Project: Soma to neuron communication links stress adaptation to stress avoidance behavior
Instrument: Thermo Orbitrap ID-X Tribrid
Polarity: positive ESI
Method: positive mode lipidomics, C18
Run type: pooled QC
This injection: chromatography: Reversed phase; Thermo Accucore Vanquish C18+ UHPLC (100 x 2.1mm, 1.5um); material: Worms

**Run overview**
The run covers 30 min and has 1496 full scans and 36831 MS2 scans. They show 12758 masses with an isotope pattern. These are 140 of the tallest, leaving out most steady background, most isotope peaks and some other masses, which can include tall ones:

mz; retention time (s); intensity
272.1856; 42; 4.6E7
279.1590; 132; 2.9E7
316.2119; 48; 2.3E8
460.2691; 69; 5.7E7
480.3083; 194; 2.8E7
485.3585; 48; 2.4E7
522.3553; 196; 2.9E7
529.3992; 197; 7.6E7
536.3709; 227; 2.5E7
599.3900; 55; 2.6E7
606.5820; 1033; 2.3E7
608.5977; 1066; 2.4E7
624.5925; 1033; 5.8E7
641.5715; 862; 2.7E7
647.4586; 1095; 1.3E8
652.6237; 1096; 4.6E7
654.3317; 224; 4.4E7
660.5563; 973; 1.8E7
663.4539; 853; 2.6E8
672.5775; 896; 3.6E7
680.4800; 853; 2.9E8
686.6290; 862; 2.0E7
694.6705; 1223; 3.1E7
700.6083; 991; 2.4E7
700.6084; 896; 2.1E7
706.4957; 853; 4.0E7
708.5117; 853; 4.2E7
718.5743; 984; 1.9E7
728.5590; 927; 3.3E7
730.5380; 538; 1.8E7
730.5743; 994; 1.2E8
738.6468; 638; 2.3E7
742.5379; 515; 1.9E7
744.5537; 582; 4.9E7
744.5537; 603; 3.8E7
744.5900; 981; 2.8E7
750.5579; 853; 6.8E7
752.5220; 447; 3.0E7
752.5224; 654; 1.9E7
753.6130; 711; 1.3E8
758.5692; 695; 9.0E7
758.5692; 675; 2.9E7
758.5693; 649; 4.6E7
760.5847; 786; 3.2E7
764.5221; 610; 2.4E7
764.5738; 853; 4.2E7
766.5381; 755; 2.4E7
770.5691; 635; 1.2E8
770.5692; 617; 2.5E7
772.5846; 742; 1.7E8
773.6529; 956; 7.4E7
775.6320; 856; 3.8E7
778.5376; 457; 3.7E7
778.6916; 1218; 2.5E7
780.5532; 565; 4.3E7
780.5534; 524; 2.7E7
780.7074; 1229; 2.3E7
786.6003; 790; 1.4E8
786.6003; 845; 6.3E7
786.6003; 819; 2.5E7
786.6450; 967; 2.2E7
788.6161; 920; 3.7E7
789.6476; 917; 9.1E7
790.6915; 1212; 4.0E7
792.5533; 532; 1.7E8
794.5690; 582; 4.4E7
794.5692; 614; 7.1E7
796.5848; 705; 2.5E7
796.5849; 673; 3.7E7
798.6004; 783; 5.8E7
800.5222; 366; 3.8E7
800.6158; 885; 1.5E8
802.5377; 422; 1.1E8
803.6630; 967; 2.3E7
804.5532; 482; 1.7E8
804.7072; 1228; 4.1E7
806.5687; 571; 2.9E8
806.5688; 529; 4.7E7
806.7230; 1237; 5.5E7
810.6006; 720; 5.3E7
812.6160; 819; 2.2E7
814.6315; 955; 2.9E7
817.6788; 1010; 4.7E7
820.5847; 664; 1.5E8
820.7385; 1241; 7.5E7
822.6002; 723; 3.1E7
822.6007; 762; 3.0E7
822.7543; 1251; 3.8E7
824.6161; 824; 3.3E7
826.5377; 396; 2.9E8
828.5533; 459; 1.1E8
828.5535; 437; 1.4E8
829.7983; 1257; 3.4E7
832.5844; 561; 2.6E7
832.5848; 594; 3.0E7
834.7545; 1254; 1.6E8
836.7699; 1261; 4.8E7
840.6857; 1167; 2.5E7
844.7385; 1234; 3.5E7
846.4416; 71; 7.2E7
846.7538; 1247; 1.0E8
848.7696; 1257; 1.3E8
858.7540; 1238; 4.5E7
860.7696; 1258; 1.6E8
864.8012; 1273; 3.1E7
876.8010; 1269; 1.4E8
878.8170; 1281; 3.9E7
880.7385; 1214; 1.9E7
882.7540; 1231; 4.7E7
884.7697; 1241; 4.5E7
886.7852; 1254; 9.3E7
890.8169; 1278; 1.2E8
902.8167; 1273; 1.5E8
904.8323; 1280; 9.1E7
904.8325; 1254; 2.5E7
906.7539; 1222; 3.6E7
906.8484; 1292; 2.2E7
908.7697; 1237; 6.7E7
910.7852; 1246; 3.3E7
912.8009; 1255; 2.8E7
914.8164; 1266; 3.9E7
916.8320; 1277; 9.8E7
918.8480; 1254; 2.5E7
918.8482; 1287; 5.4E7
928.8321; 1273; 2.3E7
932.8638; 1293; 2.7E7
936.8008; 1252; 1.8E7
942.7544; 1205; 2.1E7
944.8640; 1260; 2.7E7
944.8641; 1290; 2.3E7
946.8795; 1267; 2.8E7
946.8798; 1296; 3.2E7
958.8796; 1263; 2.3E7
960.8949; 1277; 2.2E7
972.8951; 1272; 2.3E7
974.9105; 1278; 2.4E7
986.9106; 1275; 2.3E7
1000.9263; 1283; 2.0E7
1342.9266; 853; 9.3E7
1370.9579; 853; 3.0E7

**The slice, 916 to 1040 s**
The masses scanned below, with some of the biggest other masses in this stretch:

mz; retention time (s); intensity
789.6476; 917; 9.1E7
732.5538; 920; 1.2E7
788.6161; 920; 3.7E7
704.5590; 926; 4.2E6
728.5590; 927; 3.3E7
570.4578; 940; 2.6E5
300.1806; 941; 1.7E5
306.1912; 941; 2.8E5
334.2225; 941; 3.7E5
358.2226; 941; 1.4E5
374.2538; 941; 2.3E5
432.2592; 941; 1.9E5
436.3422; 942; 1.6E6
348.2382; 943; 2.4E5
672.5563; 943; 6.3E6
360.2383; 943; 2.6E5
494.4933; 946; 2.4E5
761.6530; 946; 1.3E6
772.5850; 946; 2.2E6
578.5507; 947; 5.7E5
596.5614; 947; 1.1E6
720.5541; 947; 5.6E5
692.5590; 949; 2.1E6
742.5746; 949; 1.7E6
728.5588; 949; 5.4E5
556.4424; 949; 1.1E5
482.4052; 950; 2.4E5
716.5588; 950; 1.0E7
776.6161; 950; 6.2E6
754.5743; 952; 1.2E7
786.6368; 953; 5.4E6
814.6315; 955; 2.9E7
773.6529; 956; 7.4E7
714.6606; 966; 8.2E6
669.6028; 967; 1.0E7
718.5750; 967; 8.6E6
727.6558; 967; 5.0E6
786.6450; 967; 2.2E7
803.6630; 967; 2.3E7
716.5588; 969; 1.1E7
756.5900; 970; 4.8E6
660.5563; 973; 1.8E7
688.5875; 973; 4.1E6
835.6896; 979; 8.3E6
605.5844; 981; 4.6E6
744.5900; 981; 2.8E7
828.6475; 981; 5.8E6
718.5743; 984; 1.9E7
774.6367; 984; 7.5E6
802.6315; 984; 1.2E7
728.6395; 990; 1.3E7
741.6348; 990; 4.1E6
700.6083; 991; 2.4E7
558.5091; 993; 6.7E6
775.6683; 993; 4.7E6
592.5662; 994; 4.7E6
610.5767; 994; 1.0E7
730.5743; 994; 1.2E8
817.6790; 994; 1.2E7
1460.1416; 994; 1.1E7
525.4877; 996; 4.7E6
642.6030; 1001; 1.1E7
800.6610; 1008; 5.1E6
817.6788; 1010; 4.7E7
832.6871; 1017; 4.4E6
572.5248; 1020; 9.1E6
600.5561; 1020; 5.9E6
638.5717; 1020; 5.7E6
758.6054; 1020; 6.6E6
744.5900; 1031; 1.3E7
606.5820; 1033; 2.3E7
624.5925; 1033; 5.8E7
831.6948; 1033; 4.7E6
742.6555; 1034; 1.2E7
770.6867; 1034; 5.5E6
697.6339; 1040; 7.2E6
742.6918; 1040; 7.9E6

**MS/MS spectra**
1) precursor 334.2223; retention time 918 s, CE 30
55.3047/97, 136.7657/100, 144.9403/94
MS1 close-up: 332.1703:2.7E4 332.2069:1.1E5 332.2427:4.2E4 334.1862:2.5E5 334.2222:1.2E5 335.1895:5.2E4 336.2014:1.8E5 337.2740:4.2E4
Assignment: Best ion formula, uncertain: C16H32NO6+. This scan alone may not settle the call. Much of the strong signal is not assigned to this ion. The spectrum may be mixed.

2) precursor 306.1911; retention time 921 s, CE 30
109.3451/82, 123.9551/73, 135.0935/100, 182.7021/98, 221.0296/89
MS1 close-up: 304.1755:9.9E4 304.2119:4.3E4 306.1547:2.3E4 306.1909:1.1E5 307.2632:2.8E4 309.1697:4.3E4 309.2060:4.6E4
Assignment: Best ion formula, uncertain: C14H28NO6+. Another ion of the same compound would help confirm this. Much of the strong signal is not assigned to this ion.

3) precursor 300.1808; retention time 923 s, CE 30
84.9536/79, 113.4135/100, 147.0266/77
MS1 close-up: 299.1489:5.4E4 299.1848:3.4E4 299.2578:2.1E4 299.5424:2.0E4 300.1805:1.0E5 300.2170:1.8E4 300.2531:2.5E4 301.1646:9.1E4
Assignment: Best ion formula, uncertain: C15H26NO5+. This scan alone may not settle the call. Much of the strong signal is not assigned to this ion.

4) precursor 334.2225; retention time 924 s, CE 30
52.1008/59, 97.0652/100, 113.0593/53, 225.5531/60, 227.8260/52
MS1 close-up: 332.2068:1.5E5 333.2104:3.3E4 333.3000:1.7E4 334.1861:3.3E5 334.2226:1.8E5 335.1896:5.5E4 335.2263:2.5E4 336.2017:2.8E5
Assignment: Best ion formula, uncertain: C16H32NO6+. Much of the strong signal is not assigned to this ion. The spectrum may be mixed.

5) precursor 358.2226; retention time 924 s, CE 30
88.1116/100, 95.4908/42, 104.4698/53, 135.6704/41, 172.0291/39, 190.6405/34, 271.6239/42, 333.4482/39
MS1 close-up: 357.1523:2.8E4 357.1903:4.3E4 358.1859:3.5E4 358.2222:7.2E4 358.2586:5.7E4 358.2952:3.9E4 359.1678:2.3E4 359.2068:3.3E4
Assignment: Best ion formula, uncertain: C18H32NO6+. Another ion of the same compound would help confirm this. Much of the strong signal is not assigned to this ion. The spectrum may be mixed.

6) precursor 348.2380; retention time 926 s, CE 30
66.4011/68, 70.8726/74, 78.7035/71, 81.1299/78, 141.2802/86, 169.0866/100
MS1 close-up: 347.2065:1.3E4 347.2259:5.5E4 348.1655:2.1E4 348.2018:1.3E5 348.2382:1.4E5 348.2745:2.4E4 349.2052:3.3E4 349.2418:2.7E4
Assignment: Best ion formula, uncertain: C17H34NO6+. Another ion of the same compound would help confirm this. Much of the strong signal is not assigned to this ion. The spectrum may be mixed.

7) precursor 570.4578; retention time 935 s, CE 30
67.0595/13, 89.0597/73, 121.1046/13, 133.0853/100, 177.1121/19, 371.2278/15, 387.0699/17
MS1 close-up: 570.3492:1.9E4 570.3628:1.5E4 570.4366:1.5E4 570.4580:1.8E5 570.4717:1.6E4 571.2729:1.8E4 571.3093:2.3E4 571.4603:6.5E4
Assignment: Likely formula C29H60O9 ([M+NH4]+, ion C29H64NO9+). (p = 0.93).
Chance of each structure for C29H60O9 [M+NH4]+: CCCCCCCCCCCC(C)OCCOCCOCCOCCOCCOCCOCCOCCO: 26%; CCCCCCCCCCCCCOCCOCCOCCOCCOCCOCCOCCOCCO: 14%; CCCCCCCCCCC(CC)OCCOCCOCCOCCOCCOCCOCCOCCO (in silico): 4%; CCCCCCC(CCCCCC)OCCOCCOCCOCCOCCOCCOCCOCCO (in silico): 3%; none of these: 53%
Fragment ions: 89.0597 C4H9O2+; 133.0853 C6H13O3+; 177.1121 C8H17O4+; 371.2278 C16H35O9+ (loss of C13H29N)

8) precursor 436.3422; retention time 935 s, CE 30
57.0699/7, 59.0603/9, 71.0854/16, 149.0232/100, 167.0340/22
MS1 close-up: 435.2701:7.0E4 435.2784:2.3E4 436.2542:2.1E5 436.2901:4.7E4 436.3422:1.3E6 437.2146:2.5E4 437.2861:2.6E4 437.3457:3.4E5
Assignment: Likely formula C26H42O4 ([M+NH4]+, ion C26H46NO4+). (p = 0.96).
Fragment ions: 57.0699 C4H9+; 71.0854 C5H11+; 149.0232 C8H5O3+; 167.0340 C8H7O4+

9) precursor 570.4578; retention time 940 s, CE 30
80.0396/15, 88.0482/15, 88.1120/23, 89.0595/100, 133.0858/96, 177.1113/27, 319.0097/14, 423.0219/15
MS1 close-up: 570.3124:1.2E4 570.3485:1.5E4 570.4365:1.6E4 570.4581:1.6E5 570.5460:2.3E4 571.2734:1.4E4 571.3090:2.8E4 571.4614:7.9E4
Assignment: The ion is C29H64NO9+. (p = 0.97). Class: Organooxygen compounds.
Fragment ions: 89.0595 C4H9O2+; 133.0858 C6H13O3+; 177.1113 C8H17O4+

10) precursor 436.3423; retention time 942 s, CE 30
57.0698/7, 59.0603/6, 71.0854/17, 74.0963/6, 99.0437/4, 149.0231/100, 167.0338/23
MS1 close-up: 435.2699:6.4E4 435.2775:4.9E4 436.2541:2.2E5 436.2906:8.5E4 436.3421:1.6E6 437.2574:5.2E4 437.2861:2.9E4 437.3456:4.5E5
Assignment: Likely formula C26H42O4 ([M+NH4]+, ion C26H46NO4+). (p = 0.97). Class: Benzene and substituted derivatives.
Fragment ions: 57.0698 C4H9+; 71.0854 C5H11+; 99.0437 C5H7O2+; 149.0231 C8H5O3+; 167.0338 C8H7O4+

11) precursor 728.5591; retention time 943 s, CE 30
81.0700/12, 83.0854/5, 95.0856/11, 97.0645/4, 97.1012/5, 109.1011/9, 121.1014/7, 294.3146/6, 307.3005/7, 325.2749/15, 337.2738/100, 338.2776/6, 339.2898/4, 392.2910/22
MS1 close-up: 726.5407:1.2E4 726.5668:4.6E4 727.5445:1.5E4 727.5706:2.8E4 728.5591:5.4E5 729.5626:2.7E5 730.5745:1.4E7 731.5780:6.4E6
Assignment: The ion is C41H79NO7P+. (p = 1.00). Class: Glycerophospholipids.
Fragment ions: 81.0700 C6H9+; 83.0854 C6H11+; 95.0856 C7H11+; 97.0645 C6H9O+; 97.1012 C7H13+; 109.1011 C8H13+; 121.1014 C9H13+; 294.3146 C20H40N+; 325.2749 C23H35N+•; 337.2738 C21H37O3+; 339.2898 C21H39O3+; 392.2910 C20H43NO4P+

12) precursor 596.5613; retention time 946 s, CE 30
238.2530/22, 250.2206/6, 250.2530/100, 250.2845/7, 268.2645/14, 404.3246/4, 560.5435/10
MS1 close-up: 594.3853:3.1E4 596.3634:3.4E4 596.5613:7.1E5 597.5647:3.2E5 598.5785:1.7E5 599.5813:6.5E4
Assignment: Probably Cer 37:1;O3, C37H73NO4, as [M+H]+. (p = 0.88).
Fragment ions: 238.2530 C16H32N+; 250.2530 C17H32N+

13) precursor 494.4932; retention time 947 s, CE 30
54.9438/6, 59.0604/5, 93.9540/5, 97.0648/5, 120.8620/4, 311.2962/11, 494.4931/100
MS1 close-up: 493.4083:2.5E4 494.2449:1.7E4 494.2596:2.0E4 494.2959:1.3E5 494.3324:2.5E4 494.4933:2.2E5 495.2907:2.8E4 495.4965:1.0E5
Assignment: Best ion formula, uncertain: C32H64NO2+. This scan alone may not settle the call. The spectrum may be mixed.

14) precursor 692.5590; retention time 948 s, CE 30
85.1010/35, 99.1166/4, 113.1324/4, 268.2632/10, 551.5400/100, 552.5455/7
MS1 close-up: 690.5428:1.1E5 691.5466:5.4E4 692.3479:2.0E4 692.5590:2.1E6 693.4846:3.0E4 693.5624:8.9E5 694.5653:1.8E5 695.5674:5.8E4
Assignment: Likely formula C38H78NO7P ([M+H]+, ion C38H79NO7P+). (p = 0.95). Class: Glycerophospholipids.
Fragment ions: 85.1010 C6H13+; 99.1166 C7H15+; 113.1324 C8H17+; 268.2632 C17H34NO+; 551.5400 C36H71O3+ (loss of C2H8NO4P)

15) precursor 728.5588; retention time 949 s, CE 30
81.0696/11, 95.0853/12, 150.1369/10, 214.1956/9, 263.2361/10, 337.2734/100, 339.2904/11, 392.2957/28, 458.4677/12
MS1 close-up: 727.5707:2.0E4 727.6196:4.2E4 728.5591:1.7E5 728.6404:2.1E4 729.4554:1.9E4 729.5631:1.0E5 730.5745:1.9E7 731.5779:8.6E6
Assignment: The ion is C41H79NO7P+. (p = 0.99).
Fragment ions: 81.0696 C6H9+; 95.0853 C7H11+; 263.2361 C18H31O+; 337.2734 C21H37O3+

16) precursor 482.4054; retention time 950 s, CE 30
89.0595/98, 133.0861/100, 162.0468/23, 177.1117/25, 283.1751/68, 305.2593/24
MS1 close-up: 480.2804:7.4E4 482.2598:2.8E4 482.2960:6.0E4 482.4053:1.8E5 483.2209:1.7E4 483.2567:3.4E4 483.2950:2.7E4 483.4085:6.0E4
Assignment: Likely formula C25H52O7 ([M+NH4]+, ion C25H56NO7+). (p = 0.92). Class: Organooxygen compounds.
Chance of each structure for C25H52O7 [M+NH4]+: CCCCCCCCCCCCCOCCOCCOCCOCCOCCOCCO: 28%; CCCCCCCCCCCC(C)OCCOCCOCCOCCOCCOCCO (in silico): 6%; none of these: 66%
Fragment ions: 283.1751 C12H27O7+ (loss of C13H29N)

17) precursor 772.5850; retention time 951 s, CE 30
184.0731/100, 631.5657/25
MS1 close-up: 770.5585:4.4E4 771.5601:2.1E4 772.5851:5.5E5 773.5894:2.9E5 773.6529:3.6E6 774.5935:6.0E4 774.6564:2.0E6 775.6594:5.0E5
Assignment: The ion is C43H83NO8P+. (p = 1.00). Class: Glycerophospholipids.
Fragment ions: 184.0731 C5H15NO4P+; 631.5657 C41H75O4+ (loss of C2H8NO4P)

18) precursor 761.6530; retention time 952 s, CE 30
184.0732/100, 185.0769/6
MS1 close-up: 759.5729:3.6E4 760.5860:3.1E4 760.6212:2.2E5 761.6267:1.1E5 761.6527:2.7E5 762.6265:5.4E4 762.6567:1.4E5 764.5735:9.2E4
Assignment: [M+H]+ of SM 38:0;O2, C43H89N2O6P (rule-based lipid annotation). Sum composition; the individual chains are not resolved.
Fragment ions: 184.0732 C5H15NO4P+

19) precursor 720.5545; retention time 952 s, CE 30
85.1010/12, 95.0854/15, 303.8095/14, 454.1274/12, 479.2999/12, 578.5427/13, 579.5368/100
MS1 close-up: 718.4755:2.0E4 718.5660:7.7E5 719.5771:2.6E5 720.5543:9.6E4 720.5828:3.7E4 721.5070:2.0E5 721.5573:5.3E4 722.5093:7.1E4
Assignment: [M+H]+ of PE 34:0, C39H78NO8P (rule-based lipid annotation). Sum composition; the individual chains are not resolved.
Fragment ions: 85.1010 C6H13+; 95.0854 C7H11+

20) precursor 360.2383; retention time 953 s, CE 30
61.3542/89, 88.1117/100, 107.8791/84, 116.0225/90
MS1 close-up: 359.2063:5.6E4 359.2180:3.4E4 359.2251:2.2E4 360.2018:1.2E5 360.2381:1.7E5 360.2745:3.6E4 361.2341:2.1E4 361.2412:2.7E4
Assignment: Best ion formula, uncertain: C18H34NO6+. Another ion of the same compound would help confirm this. Much of the strong signal is not assigned to this ion. The spectrum may be mixed.

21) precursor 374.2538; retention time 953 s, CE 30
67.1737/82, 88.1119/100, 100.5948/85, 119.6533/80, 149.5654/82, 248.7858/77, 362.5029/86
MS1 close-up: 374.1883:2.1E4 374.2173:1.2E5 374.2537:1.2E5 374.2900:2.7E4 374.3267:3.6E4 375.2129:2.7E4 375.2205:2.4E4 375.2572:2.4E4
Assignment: Best ion formula, uncertain: C19H36NO6+. This scan alone may not settle the call. Much of the strong signal is not assigned to this ion. The spectrum may be mixed.

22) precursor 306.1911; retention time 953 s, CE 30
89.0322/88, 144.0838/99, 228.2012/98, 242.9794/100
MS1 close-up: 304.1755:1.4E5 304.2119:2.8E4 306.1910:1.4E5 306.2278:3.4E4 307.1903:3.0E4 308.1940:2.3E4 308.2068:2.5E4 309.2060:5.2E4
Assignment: Best ion formula, uncertain: C14H28NO6+. Another ion of the same compound would help confirm this. Much of the strong signal is not assigned to this ion.

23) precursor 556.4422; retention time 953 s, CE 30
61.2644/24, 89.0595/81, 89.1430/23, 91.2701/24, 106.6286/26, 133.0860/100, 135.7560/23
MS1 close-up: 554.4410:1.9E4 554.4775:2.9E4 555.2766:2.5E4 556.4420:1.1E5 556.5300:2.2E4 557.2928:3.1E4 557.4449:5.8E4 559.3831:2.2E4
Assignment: [M+NH4]+ of C28H58O9; a weak lead is Octaethylene glycol monododecyl ether, CCCCCCCCCCCCOCCOCCOCCOCCOCCOCCOCCOCCO or something close to it. (p = 0.52).
Chance of each structure for C28H58O9 [M+NH4]+: Octaethylene glycol monododecyl ether, CCCCCCCCCCCCOCCOCCOCCOCCOCCOCCOCCOCCO: 37%; none of these: 63%
Fragment ions: 89.0595 C4H9O2+; 133.0860 C6H13O3+

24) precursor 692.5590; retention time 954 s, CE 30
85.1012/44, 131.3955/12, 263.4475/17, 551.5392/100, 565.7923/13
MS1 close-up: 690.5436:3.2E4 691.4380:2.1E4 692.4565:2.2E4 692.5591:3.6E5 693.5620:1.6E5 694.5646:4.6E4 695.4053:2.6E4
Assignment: Best ion formula, uncertain: C38H79NO7P+. (p = 0.73).
Fragment ions: 85.1012 C6H13+; 551.5392 C36H71O3+ (loss of C2H8NO4P)

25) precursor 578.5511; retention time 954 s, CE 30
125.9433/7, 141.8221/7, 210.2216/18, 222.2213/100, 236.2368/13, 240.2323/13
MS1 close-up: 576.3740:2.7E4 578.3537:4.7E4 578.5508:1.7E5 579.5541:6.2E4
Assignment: Appears at about the same time as scan 12, and the two masses fit one molecule, C37H73NO4, as [M+H]+ there and [M+H-H2O]+ here. The ion is then C37H72NO3+.
Fragment ions: 210.2216 C14H28N+; 222.2213 C15H28N+; 236.2368 C16H30N+; 240.2323 C15H30NO+

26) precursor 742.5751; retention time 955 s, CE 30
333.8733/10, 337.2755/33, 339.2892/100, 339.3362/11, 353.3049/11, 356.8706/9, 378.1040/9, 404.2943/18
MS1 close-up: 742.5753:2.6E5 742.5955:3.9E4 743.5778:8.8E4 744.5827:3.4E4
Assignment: The ion is C42H81NO7P+. (p = 0.96). Class: Glycerophospholipids.
Fragment ions: 337.2755 C24H35N+•; 339.2892 C21H39O3+; 353.3049 C22H41O3+; 404.2943 C28H38NO+

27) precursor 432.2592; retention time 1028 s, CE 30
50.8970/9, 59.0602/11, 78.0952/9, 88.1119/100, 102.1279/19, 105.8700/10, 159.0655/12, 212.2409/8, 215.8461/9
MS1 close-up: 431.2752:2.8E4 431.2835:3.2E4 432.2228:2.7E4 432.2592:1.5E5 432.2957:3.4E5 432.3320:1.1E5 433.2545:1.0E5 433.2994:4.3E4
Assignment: By mass alone: 102.1279 C6H16N+, 88.1119 C5H14N+, 59.0602 C2H7N2+. The spectrum may be mixed.

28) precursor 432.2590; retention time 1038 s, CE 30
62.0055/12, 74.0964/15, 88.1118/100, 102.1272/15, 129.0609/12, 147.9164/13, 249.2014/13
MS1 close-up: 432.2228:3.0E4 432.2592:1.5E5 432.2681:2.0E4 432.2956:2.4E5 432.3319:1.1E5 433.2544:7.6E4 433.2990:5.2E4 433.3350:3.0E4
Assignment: By mass alone: 102.1272 C6H16N+, 88.1118 C5H14N+, 74.0964 C4H12N+. The spectrum may be mixed.

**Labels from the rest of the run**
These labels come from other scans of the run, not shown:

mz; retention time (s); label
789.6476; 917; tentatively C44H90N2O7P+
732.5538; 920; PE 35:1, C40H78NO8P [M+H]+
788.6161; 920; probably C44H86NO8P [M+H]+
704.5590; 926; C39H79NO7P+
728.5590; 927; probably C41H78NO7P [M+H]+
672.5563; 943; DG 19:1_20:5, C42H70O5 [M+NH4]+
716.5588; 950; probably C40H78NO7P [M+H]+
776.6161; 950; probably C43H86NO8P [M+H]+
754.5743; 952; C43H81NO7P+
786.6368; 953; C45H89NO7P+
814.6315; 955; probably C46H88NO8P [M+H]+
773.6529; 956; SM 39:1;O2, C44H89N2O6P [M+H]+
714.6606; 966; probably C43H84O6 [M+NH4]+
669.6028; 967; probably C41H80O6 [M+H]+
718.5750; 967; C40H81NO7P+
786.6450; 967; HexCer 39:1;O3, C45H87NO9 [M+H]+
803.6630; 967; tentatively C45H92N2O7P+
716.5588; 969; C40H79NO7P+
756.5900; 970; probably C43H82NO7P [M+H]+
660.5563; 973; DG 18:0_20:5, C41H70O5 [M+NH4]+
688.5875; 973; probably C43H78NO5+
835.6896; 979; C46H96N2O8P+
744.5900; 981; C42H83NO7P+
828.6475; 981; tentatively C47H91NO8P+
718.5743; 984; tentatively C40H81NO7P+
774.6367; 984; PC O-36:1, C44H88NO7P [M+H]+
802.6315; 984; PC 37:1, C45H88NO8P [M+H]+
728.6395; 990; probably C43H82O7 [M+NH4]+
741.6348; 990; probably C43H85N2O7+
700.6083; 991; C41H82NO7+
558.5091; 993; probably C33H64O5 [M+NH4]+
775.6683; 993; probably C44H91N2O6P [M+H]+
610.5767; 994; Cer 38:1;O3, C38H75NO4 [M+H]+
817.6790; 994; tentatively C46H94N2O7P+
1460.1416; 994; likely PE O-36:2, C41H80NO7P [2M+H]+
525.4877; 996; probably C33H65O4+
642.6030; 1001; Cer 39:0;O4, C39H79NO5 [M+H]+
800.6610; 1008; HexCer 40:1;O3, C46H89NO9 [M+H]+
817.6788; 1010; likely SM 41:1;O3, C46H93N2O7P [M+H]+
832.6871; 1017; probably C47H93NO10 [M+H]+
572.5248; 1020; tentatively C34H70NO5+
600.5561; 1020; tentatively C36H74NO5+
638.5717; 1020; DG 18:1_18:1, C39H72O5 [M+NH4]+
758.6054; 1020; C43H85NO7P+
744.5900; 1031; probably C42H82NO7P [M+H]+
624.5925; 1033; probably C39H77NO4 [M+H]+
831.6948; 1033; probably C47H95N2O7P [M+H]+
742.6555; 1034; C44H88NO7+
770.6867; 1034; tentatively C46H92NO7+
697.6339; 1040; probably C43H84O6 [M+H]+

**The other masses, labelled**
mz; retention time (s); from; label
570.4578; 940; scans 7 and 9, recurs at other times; probably C29H60O9 [M+NH4]+ (perhaps background, or a peak's tail)
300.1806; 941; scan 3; tentatively C15H26NO5+ (the spectrum may be mixed)
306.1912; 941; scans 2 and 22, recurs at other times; tentatively C14H28NO6+ (the spectrum may be mixed) (perhaps background, or a peak's tail)
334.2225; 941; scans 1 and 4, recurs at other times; tentatively C16H32NO6+ (the spectrum may be mixed) (perhaps background, or a peak's tail)
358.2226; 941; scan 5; tentatively C18H32NO6+ (the spectrum may be mixed)
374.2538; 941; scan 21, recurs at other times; tentatively C19H36NO6+ (the spectrum may be mixed) (perhaps background, or a peak's tail)
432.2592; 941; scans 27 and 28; unassigned
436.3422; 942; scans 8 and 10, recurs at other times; probably C26H42O4 [M+NH4]+ (perhaps background, or a peak's tail)
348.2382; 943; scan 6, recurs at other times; tentatively C17H34NO6+ (the spectrum may be mixed) (perhaps background, or a peak's tail)
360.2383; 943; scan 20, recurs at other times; tentatively C18H34NO6+ (the spectrum may be mixed) (perhaps background, or a peak's tail)
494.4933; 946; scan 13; tentatively C32H64NO2+ (the spectrum may be mixed)
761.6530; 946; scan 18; SM 38:0;O2, C43H89N2O6P [M+H]+
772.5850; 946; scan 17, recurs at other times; C43H83NO8P+ (perhaps background, or a peak's tail)
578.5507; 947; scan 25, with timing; probably [M+H-H2O]+ of the molecule that gives 596.5614 (likely Cer 37:1;O3)
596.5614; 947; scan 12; likely Cer 37:1;O3, C37H73NO4 [M+H]+
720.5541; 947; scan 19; PE 34:0, C39H78NO8P [M+H]+
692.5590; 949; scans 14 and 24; probably C38H78NO7P [M+H]+
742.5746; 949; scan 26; C42H81NO7P+
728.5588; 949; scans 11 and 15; C41H79NO7P+
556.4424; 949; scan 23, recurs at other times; tentatively Octaethylene glycol monododecyl ether or an isomer, C28H58O9 [M+NH4]+, usually a lab contaminant (perhaps background, or a peak's tail)
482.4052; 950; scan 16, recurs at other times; probably C25H52O7 [M+NH4]+ (perhaps background, or a peak's tail)
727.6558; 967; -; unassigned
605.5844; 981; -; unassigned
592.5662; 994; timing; probably [M+H-H2O]+ of the molecule that gives 610.5767 (Cer 38:1;O3)
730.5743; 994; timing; probably [M+H]+ of the molecule that gives 1460.1416 (likely PE O-36:2)
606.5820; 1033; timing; probably [M+H-H2O]+ of the molecule that gives 624.5925 (C39H77NO4)
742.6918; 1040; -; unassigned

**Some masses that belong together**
- At 947 s, 2 masses probably come from one molecule, likely Cer 37:1;O3 (C37H73NO4): 596.5614 [M+H]+ and 578.5507 [M+H-H2O]+.
- At 994 s, 2 masses probably come from one molecule, Cer 38:1;O3 (C38H75NO4): 610.5767 [M+H]+ and 592.5662 [M+H-H2O]+.
- At 994 s, 2 masses probably come from one molecule, likely PE O-36:2 (C41H80NO7P): 1460.1416 [2M+H]+ and 730.5743 [M+H]+.
- At 1033 s, 2 masses probably come from one molecule, C39H77NO4: 624.5925 [M+H]+ and 606.5820 [M+H-H2O]+.